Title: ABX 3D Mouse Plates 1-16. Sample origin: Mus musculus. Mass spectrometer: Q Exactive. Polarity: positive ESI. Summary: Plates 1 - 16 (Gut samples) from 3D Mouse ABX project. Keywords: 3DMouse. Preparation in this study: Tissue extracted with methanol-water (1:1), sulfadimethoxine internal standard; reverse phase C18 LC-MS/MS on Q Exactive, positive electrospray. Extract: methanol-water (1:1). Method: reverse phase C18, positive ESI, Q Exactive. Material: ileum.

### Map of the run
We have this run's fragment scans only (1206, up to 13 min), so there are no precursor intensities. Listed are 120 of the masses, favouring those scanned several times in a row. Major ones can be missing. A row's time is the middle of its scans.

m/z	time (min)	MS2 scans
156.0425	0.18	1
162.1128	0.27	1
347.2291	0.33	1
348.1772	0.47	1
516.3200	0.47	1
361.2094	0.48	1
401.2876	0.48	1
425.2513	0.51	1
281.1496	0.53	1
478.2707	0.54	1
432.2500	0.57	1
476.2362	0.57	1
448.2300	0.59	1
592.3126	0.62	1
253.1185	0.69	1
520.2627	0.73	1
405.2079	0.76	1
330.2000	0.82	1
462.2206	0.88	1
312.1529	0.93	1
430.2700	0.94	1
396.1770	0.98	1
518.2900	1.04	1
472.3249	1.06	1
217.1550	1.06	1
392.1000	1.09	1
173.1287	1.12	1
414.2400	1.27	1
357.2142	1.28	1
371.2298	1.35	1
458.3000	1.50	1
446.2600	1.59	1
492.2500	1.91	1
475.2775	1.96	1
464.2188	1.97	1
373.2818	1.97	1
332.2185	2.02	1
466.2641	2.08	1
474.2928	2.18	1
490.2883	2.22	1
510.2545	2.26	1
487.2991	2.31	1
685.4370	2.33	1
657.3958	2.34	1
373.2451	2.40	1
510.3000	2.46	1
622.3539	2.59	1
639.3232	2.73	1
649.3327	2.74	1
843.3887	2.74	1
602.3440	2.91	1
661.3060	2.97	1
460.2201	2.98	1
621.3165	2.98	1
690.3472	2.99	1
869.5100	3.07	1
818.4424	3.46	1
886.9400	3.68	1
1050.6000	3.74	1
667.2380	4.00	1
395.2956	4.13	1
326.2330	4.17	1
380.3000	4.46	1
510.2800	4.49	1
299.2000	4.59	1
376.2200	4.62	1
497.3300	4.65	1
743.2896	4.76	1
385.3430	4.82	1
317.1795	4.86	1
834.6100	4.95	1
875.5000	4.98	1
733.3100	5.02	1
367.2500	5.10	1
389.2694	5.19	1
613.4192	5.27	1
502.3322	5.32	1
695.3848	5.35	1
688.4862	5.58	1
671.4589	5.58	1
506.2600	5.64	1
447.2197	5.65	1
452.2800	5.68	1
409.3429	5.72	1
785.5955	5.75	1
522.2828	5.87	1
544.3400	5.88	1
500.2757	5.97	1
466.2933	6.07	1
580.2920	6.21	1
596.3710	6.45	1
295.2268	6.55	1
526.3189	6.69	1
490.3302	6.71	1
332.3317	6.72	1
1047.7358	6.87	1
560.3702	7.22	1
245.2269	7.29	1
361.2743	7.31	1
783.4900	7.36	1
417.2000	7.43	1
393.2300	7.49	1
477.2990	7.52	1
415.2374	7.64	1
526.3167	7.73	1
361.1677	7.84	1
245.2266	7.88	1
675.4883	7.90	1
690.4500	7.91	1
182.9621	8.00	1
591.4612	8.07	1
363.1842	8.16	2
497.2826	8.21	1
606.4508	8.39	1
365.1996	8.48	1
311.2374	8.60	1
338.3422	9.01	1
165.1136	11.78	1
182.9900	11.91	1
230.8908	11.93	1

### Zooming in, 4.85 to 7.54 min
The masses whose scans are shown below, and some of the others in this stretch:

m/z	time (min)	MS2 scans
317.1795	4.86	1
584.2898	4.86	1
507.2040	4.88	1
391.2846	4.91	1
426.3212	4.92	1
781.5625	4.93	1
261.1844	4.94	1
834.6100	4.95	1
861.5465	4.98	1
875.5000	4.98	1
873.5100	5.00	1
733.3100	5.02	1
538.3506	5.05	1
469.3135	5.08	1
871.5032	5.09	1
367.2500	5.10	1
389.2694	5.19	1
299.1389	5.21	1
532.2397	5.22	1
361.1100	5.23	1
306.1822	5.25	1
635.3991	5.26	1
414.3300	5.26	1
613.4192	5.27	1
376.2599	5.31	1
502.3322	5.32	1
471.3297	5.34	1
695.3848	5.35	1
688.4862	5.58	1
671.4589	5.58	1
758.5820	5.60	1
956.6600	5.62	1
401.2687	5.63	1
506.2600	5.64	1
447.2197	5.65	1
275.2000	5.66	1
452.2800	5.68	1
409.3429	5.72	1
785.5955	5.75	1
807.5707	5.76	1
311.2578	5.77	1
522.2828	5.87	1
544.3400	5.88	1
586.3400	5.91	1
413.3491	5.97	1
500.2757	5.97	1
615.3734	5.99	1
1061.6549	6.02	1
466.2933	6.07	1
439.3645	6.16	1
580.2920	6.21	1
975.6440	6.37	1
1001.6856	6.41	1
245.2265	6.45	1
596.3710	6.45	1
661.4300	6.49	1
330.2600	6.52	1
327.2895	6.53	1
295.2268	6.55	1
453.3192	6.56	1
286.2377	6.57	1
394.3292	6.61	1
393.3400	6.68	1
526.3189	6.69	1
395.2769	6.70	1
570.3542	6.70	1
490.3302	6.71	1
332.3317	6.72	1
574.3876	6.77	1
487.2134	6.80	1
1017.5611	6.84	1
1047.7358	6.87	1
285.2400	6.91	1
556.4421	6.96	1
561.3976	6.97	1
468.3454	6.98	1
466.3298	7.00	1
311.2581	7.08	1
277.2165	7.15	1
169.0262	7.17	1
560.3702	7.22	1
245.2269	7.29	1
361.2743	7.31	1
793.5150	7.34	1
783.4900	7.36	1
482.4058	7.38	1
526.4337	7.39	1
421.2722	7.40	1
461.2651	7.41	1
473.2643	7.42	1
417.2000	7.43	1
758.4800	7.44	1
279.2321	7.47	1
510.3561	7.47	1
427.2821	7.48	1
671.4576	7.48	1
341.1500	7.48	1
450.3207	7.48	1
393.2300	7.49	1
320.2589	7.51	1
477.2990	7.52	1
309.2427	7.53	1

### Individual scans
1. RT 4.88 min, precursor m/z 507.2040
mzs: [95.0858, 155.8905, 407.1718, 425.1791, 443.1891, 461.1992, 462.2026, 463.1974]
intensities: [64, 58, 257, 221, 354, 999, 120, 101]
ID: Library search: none. Formula: undetermined. Precursor loses CH2O2 to 461.1992, CH2O2 + H2O to 443.1891. Low-mass fragments fit 95.0858 C7H11+.

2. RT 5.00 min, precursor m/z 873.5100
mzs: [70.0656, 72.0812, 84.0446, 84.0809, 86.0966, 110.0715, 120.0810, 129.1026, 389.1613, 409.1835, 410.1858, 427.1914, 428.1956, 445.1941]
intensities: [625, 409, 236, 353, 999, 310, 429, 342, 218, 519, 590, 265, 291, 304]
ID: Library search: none. Formula: undetermined. Low-mass fragments fit 129.1026 C6H13N2O+, 120.0810 C8H10N+, 110.0715 C5H8N3+, 86.0966 C5H12N+, 84.0809 C5H10N+, 84.0446 C4H6NO+, 72.0812 C4H10N+, 70.0656 C4H8N+. Possible markers: 120.0810 (phenylalanine immonium), 110.0715 (histidine immonium), 86.0966 (leucine or isoleucine immonium).

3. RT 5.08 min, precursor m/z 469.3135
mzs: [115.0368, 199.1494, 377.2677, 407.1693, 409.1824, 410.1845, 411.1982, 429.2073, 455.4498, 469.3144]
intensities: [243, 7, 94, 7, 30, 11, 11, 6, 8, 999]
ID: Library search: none. Candidate ion formulas, none certain: C24H46NaO7+, score 0.26.

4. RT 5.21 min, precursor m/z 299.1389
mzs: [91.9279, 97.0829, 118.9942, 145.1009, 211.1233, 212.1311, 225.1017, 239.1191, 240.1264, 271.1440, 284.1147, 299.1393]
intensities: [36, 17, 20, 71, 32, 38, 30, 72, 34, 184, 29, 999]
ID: Best ion formula, uncertain: C17H19N2O3+. This scan alone may not settle the call.
Peaks:
145.1009 C11H13+ loss of C6H6N2O3
211.1233 C14H15N2+ loss of C3H4O3
212.1311 C14H16N2+•
239.1191 C15H15N2O+ loss of C2H4O2
240.1264 C15H16N2O+•
271.1440 C16H19N2O2+ loss of CO
299.1393 C17H19N2O3+ (precursor)

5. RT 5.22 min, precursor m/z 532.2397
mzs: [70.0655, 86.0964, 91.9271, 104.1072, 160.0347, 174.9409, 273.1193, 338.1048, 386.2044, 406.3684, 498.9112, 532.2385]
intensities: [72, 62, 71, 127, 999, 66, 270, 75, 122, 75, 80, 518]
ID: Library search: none. Formula: undetermined. Low-mass fragments fit 104.1072 C5H14NO+, 86.0964 C5H12N+, 70.0655 C4H8N+.

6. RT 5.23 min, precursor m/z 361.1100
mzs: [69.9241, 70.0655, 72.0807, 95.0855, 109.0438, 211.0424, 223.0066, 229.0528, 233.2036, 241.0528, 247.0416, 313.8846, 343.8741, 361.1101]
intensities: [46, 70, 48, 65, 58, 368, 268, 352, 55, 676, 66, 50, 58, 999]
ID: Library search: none. Formula: undetermined. Low-mass fragments fit 95.0855 C7H11+, 72.0807 C4H10N+, 70.0655 C4H8N+.

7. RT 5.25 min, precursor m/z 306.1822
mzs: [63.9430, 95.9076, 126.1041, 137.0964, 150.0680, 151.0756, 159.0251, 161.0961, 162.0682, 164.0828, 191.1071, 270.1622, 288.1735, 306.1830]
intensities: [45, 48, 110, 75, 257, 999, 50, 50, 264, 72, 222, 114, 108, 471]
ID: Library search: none. Candidate ion formulas, none certain: C16H24N3O3+, score 0.38. Precursor loses 2 H2O to 270.1622. Low-mass fragments fit 137.0964 C9H13O+.

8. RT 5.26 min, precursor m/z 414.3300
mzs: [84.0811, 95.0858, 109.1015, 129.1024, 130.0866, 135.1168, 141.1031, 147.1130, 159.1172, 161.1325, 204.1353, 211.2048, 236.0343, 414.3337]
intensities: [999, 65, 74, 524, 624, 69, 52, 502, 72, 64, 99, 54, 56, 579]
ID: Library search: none. Formula: undetermined. Low-mass fragments fit 161.1325 C12H17+, 159.1172 C12H15+, 147.1130 C6H15N2O2+, 141.1031 C7H13N2O+, 135.1168 C10H15+, 130.0866 C6H12NO2+, 129.1024 C6H13N2O+, 109.1015 C8H13+, 95.0858 C7H11+, 84.0811 C5H10N+. Possible markers: 84.0811 (lysine or pipecolate immonium).

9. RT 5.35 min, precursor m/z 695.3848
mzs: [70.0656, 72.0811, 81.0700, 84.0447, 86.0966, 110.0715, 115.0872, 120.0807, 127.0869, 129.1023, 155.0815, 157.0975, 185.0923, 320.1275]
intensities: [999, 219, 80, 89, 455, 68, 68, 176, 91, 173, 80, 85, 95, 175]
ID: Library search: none. Formula: undetermined. Low-mass fragments fit 157.0975 C7H13N2O2+, 127.0869 C6H11N2O+, 120.0807 C8H10N+, 115.0872 C5H11N2O+, 110.0715 C5H8N3+, 86.0966 C5H12N+, 84.0447 C4H6NO+, 81.0700 C6H9+, 72.0811 C4H10N+, 70.0656 C4H8N+. Possible markers: 120.0807 (phenylalanine immonium), 86.0966 (leucine or isoleucine immonium), 70.0656 (proline immonium).

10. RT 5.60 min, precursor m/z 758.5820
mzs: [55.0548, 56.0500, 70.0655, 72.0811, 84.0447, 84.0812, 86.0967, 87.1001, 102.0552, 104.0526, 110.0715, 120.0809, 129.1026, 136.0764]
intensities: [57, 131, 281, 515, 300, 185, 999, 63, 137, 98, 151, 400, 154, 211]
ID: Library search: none. Formula: undetermined. Low-mass fragments fit 136.0764 C8H10NO+, 129.1026 C6H13N2O+, 120.0809 C8H10N+, 110.0715 C5H8N3+, 102.0552 C4H8NO2+, 86.0967 C5H12N+, 84.0812 C5H10N+, 84.0447 C4H6NO+, 72.0811 C4H10N+, 70.0655 C4H8N+, 56.0500 C3H6N+, 55.0548 C4H7+. Possible markers: 136.0764 (tyrosine immonium), 120.0809 (phenylalanine immonium), 110.0715 (histidine immonium).

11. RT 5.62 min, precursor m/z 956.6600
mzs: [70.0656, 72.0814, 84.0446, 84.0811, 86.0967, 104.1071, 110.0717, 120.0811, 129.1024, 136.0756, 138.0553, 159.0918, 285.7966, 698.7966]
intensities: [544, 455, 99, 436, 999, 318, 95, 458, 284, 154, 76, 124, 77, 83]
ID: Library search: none. Formula: undetermined. Low-mass fragments fit 159.0918 C10H11N2+, 138.0553 C7H8NO2+, 129.1024 C6H13N2O+, 120.0811 C8H10N+, 110.0717 C5H8N3+, 104.1071 C5H14NO+, 86.0967 C5H12N+, 84.0811 C5H10N+, 84.0446 C4H6NO+, 72.0814 C4H10N+, 70.0656 C4H8N+. Possible markers: 120.0811 (phenylalanine immonium), 104.1071 (choline), 86.0967 (leucine or isoleucine immonium).

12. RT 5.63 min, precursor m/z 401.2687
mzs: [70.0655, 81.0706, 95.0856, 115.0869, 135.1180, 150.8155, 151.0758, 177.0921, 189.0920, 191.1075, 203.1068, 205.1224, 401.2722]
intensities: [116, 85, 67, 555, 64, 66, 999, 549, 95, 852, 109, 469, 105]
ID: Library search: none. Formula: undetermined. Low-mass fragments fit 115.0869 C5H11N2O+, 95.0856 C7H11+, 81.0706 C6H9+, 70.0655 C4H8N+.

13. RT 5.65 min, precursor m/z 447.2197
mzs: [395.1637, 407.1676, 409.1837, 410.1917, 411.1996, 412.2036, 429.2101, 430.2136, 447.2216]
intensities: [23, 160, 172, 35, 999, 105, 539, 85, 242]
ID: Best ion formula, uncertain: C26H28FN4O2+. This scan alone may not settle the call.
Peaks:
411.1996 C26H24FN4+ loss of 2 H2O
429.2101 C26H26FN4O+ loss of H2O
447.2216 C26H28FN4O2+ (precursor)

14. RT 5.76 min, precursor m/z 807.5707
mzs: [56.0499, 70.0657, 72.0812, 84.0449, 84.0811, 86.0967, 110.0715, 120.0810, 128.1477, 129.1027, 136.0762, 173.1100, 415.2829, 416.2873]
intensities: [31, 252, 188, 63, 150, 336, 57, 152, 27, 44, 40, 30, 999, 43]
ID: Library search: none. Formula: undetermined. Low-mass fragments fit 120.0810 C8H10N+, 110.0715 C5H8N3+, 86.0967 C5H12N+, 84.0811 C5H10N+, 84.0449 C4H6NO+, 72.0812 C4H10N+, 70.0657 C4H8N+. Possible markers: 120.0810 (phenylalanine immonium), 86.0967 (leucine or isoleucine immonium), 84.0811 (lysine or pipecolate immonium).

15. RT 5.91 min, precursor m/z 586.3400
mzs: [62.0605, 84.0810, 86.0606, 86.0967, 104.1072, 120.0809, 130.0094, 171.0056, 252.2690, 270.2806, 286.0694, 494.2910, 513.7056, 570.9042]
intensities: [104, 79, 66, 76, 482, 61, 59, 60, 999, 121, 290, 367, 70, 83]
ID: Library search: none. Candidate ion formulas, none certain: C33H48NO8+, score 0.10. Low-mass fragments fit 120.0809 C8H10N+, 104.1072 C5H14NO+, 86.0967 C5H12N+, 86.0606 C4H8NO+, 84.0810 C5H10N+, 62.0605 C2H8NO+. Possible markers: 104.1072 (choline).

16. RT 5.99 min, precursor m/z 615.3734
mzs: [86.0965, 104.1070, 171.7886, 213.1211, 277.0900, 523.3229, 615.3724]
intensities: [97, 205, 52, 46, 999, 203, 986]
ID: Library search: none. Formula: undetermined. Low-mass fragments fit 104.1070 C5H14NO+, 86.0965 C5H12N+. Possible markers: 104.1070 (choline).

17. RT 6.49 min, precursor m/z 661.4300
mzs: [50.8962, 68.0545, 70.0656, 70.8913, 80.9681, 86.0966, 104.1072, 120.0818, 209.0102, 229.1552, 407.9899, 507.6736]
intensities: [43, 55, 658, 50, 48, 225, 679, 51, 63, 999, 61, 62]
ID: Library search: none. Formula: undetermined. Low-mass fragments fit 120.0818 C8H10N+, 104.1072 C5H14NO+, 86.0966 C5H12N+, 70.0656 C4H8N+. Possible markers: 104.1072 (choline), 86.0966 (leucine or isoleucine immonium), 70.0656 (proline immonium).

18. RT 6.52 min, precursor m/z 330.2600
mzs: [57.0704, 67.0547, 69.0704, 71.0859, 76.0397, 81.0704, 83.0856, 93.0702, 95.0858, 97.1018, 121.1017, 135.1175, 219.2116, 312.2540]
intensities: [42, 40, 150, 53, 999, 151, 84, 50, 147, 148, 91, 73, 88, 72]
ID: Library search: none. Formula: undetermined. Low-mass fragments fit 121.1017 C9H13+, 97.1018 C7H13+, 95.0858 C7H11+, 93.0702 C7H9+, 83.0856 C6H11+, 81.0704 C6H9+, 76.0397 C2H6NO2+, 71.0859 C5H11+, 69.0704 C5H9+.

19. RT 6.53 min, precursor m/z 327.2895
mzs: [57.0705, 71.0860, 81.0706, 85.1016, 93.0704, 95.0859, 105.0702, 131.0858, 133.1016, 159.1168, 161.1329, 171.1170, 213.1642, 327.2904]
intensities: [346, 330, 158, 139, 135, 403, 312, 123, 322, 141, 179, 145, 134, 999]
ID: Tentatively the lipid MG 17:0 (C20H40O4, [M+H-H2O]+).
Peaks:
57.0705 C4H9+
71.0860 C5H11+
81.0706 C6H9+
85.1016 C6H13+
93.0704 C7H9+
95.0859 C7H11+
105.0702 C8H9+
131.0858 C10H11+
133.1016 C10H13+
159.1168 C12H15+
161.1329 C12H17+
327.2904 C20H39O3+ (precursor)

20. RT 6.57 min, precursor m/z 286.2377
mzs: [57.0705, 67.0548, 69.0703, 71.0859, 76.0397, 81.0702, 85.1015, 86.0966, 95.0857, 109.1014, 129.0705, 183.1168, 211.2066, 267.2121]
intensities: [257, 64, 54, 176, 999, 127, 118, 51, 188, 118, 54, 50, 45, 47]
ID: C16H31NO3, seen as [M+H]+. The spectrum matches Gly-C14:0, CCCCCCCCCCCCCC(=O)NCC(=O)O (MSI level 2). The spectrum does not place double bonds or branches. Class: Organic acids and derivatives > Carboxylic acids and derivatives.
Peaks:
57.0705 C4H9+
67.0548 C5H7+
69.0703 C5H9+
71.0859 C5H11+
76.0397 C2H6NO2+
81.0702 C6H9+
85.1015 C6H13+
95.0857 C7H11+ loss of C9H21NO3
109.1014 C8H13+ loss of C8H19NO3

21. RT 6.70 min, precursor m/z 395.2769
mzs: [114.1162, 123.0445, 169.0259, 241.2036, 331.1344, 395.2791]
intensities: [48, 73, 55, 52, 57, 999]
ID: The ion is C21H40NaO5+. This ion alone may not settle the call.

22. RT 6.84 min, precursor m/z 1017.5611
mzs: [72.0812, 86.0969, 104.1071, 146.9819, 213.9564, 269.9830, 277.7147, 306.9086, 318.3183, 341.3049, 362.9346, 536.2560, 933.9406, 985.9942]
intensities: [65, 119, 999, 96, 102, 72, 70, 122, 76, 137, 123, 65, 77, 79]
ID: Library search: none. Formula: undetermined. Low-mass fragments fit 104.1071 C5H14NO+, 86.0969 C5H12N+, 72.0812 C4H10N+. Possible markers: 104.1071 (choline).

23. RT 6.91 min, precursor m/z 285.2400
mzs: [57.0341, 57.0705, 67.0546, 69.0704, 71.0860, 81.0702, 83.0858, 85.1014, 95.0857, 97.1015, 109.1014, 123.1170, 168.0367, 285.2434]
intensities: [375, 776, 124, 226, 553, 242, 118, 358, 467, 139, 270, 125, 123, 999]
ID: Best ion formula, uncertain: C17H33O3+.
Peaks:
57.0341 C3H5O+
57.0705 C4H9+
67.0546 C5H7+
69.0704 C5H9+
71.0860 C5H11+
81.0702 C6H9+
83.0858 C6H11+
85.1014 C6H13+
95.0857 C7H11+ loss of C10H22O3
97.1015 C7H13+ loss of C10H20O3
109.1014 C8H13+ loss of C9H20O3
123.1170 C9H15+ loss of C8H18O3
285.2434 C17H33O3+ (precursor)

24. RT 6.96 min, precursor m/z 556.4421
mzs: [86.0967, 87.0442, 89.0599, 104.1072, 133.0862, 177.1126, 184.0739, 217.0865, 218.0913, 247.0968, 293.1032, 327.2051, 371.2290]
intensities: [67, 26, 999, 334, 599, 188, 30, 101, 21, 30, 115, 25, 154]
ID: The ion is C28H62NO9+. Class: Organooxygen compounds.
Peaks:
89.0599 C4H9O2+
133.0862 C6H13O3+
177.1126 C8H17O4+
371.2290 C16H35O9+ loss of C12H27N

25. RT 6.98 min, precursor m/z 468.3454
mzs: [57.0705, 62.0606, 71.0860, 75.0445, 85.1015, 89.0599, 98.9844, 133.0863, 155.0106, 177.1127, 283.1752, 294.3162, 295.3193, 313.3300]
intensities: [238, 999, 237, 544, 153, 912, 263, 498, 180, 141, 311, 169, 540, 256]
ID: The ion is C23H51NO6P+. Class: Glycerophospholipids.
Peaks:
57.0705 C4H9+
62.0606 C2H8NO+
71.0860 C5H11+
75.0445 C3H7O2+
85.1015 C6H13+
98.9844 H4O4P+
155.0106 C3H8O5P+
294.3162 C20H40N+

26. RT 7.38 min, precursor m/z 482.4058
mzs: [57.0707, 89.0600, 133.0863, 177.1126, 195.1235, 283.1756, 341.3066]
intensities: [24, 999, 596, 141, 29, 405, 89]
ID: Likely formula C25H52O7 ([M+NH4]+, ion C25H56NO7+). Class: Organooxygen compounds.
Peaks:
283.1756 C12H27O7+ loss of C13H29N
Candidates for C25H52O7 [M+NH4]+, with the chance of each:
CCCCCCCCCCCCCOCCOCCOCCOCCOCCOCCO: 27%
CCCCCCCCCCCC(C)OCCOCCOCCOCCOCCOCCO (in silico): 8%
something else: 65%

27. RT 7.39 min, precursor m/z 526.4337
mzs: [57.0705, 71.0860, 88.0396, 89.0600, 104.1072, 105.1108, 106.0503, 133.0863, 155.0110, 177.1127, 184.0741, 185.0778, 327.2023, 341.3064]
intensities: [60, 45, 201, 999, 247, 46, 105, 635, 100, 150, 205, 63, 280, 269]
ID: Best ion formula, uncertain: C27H60NO8+.
Peaks:
57.0705 C4H9+
71.0860 C5H11+
327.2023 C14H31O8+ loss of C13H29N

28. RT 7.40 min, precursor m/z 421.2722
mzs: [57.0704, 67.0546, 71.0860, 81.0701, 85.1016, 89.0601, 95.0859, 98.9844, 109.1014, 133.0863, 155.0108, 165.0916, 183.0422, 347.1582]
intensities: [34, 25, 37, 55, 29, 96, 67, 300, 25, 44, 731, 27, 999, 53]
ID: Best ion formula, uncertain: C21H42O6P+. This scan alone may not settle the call.
Peaks:
81.0701 C6H9+
95.0859 C7H11+
98.9844 H4O4P+
155.0108 C3H8O5P+
183.0422 C5H12O5P+
Candidates for C21H41O6P [M+H]+, with the chance of each:
CPA(18:0/0:0), CCCCCCCCCCCCCCCCCC(=O)OCC1COP(=O)(O)O1: 26%
something else: 74%

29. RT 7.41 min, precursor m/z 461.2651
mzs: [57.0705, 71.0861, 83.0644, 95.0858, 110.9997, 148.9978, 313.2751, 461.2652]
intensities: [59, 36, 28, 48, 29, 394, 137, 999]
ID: [M+Na]+ of C21H43O7P; a weak lead is CCCCCCCCCCCCCCCC(=O)OCC(O)COP(=O)(O)OCC or something close to it. Class: Glycerophospholipids.
Peaks:
57.0705 C4H9+
71.0861 C5H11+
95.0858 C7H11+
148.9978 C2H7NaO4P+
313.2751 C19H37O3+ loss of C2H6NaO4P
461.2652 C21H43NaO7P+ (precursor)

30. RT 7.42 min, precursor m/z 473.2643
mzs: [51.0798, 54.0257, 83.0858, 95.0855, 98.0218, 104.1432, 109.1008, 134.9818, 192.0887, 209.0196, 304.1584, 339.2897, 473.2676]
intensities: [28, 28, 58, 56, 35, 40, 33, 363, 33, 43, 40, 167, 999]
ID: [M+Na]+ of C22H43O7P; a weak lead is CCCCCCCCC=CCCCCCCCC(=O)OCC(O)COP(=O)(O)OC or something close to it. Class: Glycerophospholipids.
Peaks:
83.0858 C6H11+
95.0855 C7H11+
109.1008 C8H13+
134.9818 CH5NaO4P+
209.0196 C4H11NaO6P+
339.2897 C21H39O3+ loss of CH4NaO4P
473.2676 C22H43NaO7P+ (precursor)

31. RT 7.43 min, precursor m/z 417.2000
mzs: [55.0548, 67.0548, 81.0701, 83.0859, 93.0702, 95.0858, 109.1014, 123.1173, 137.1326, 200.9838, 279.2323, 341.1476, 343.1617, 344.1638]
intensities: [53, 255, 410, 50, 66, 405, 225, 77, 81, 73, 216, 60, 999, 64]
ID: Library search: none. Formula: undetermined. Low-mass fragments fit 137.1326 C10H17+, 123.1173 C9H15+, 109.1014 C8H13+, 95.0858 C7H11+, 93.0702 C7H9+, 83.0859 C6H11+, 81.0701 C6H9+, 67.0548 C5H7+, 55.0548 C4H7+.

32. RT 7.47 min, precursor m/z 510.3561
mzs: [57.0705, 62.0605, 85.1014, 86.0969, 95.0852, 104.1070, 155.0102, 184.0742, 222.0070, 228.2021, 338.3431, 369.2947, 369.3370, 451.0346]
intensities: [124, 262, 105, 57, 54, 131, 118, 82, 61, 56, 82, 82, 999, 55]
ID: The ion is C25H53NO7P+. Class: Glycerophospholipids.
Peaks:
57.0705 C4H9+
62.0605 C2H8NO+
85.1014 C6H13+
86.0969 C5H12N+
95.0852 C7H11+
104.1070 C5H14NO+
155.0102 C3H8O5P+
184.0742 C5H15NO4P+
338.3431 C22H44NO+ loss of C3H9O6P
369.3370 C23H45O3+ loss of C2H8NO4P

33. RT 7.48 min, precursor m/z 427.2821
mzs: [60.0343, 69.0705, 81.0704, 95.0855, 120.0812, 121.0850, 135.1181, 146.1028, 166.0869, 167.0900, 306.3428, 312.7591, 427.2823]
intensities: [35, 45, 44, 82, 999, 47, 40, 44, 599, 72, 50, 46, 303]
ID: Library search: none. Formula: undetermined. Low-mass fragments fit 120.0812 C8H10N+, 95.0855 C7H11+. Possible markers: 120.0812 (phenylalanine immonium).

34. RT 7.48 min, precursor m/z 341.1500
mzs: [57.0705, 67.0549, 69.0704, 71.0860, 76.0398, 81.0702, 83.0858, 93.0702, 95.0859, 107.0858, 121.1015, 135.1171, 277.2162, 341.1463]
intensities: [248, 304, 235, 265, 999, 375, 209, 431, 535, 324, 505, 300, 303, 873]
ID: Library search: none. Candidate ion formulas, none certain: C19H21N2O4+, score 0.75. Top candidate: [M+H]+ of C19H20N2O4. If C19H21N2O4+: assigned ions: 135.1171 C10H15+, 121.1015 C9H13+, 107.0858 C8H11+, 95.0859 C7H11+, 93.0702 C7H9+, 83.0858 C6H11+, 81.0702 C6H9+, 76.0398 C2H6NO2+, 71.0860 C5H11+, 69.0704 C5H9+, 67.0549 C5H7+, 57.0705 C4H9+.

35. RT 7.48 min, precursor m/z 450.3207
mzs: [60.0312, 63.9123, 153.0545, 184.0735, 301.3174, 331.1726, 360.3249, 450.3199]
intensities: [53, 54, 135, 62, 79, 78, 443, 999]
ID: Best ion formula, uncertain: C24H45NNaO5+. This scan alone may not settle the call.
Peaks:
153.0545 C8H9O3+
360.3249 C22H43NNaO+ loss of C2H2O4
450.3199 C24H45NNaO5+ (precursor)

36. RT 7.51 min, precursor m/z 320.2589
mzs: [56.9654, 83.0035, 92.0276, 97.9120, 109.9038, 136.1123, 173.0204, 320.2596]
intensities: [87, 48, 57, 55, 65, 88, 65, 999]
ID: The ion is C20H34NO2+.

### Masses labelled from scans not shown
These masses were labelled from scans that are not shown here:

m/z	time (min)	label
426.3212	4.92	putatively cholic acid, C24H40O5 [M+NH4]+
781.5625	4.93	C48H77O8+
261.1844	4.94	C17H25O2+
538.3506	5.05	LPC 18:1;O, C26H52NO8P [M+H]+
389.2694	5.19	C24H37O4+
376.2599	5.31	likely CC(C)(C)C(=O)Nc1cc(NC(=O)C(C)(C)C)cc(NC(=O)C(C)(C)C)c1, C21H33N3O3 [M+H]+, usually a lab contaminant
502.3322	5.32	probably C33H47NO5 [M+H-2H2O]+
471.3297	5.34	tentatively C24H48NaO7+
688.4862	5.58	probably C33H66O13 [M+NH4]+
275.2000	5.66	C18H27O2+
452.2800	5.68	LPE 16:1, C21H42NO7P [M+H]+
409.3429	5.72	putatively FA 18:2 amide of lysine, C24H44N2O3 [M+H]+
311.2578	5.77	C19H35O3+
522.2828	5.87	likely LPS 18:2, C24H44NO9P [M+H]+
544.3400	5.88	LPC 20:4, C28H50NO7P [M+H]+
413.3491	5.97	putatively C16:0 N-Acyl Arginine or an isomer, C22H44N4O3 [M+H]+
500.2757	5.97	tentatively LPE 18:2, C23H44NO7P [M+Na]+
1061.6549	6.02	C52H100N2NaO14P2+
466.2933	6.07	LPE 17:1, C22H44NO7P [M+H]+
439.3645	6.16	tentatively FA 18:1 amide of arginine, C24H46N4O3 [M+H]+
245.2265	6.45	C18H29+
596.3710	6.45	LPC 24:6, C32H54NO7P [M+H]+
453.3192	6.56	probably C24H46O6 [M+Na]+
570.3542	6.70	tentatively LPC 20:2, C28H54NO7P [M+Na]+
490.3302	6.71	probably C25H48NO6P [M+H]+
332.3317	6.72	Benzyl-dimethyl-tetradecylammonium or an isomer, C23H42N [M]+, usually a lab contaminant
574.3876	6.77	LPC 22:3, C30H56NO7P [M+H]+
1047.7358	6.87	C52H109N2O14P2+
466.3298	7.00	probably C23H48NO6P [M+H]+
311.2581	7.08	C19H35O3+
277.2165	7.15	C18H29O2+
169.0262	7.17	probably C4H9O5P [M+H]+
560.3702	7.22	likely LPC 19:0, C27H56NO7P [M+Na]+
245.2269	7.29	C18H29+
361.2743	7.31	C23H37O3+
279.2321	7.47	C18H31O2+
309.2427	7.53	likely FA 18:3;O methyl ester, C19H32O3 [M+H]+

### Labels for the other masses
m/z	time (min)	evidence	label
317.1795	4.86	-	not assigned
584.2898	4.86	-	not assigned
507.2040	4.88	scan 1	not assigned
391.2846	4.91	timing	probably [M+H-H2O]+ of the molecule that gives 426.3212 (putatively cholic acid)
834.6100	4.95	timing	probably [2M+NH4]+ of the molecule that gives 426.3212 (putatively cholic acid)
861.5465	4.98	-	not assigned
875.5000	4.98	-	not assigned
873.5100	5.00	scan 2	not assigned
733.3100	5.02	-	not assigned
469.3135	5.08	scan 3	not assigned
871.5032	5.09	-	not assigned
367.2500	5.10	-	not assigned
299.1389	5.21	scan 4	tentatively C17H19N2O3+
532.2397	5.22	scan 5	not assigned
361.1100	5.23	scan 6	not assigned
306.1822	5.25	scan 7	not assigned
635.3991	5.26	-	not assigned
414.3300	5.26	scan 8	not assigned
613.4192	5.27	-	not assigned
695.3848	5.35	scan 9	not assigned
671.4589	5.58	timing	probably [M+H]+ of the molecule that gives 688.4862 (C33H66O13)
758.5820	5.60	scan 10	not assigned
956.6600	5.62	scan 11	not assigned
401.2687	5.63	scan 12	not assigned
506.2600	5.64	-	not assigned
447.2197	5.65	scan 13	tentatively C26H28FN4O2+
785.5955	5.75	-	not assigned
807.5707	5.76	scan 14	not assigned
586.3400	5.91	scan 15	not assigned
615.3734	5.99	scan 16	not assigned
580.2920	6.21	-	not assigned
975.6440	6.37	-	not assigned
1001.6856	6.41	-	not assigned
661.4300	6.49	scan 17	not assigned
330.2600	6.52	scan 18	not assigned
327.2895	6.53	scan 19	tentatively MG 17:0, C20H40O4 [M+H-H2O]+
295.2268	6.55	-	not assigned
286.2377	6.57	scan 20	putatively Gly-C14:0 or an isomer, C16H31NO3 [M+H]+
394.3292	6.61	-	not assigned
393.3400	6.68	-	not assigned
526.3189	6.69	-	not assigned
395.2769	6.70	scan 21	probably C21H40NaO5+
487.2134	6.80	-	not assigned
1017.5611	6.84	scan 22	not assigned
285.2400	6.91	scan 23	tentatively C17H33O3+
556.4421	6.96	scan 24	C28H62NO9+
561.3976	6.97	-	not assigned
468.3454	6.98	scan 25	C23H51NO6P+
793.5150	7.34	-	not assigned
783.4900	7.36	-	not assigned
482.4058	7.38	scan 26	probably C25H52O7 [M+NH4]+
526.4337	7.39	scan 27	tentatively C27H60NO8+
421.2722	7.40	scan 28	tentatively C21H42O6P+
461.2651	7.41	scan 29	tentatively CCCCCCCCCCCCCCCC(=O)OCC(O)COP(=O)(O)OCC or an isomer, C21H43O7P [M+Na]+
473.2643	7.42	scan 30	tentatively CCCCCCCCC=CCCCCCCCC(=O)OCC(O)COP(=O)(O)OC or an isomer, C22H43O7P [M+Na]+
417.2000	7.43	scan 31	not assigned
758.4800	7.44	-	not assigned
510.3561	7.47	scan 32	C25H53NO7P+
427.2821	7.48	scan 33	not assigned
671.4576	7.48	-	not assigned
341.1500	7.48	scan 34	not assigned
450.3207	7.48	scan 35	tentatively C24H45NNaO5+
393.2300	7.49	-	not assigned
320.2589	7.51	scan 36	probably C20H34NO2+
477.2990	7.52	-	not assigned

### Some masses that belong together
- At 4.92 min, 3 masses probably come from one molecule, putatively cholic acid (C24H40O5): 426.3212 [M+NH4]+, 391.2846 [M+H-H2O]+ and 834.6100 [2M+NH4]+.
- At 5.58 min, 2 masses probably come from one molecule, C33H66O13: 688.4862 [M+NH4]+ and 671.4589 [M+H]+.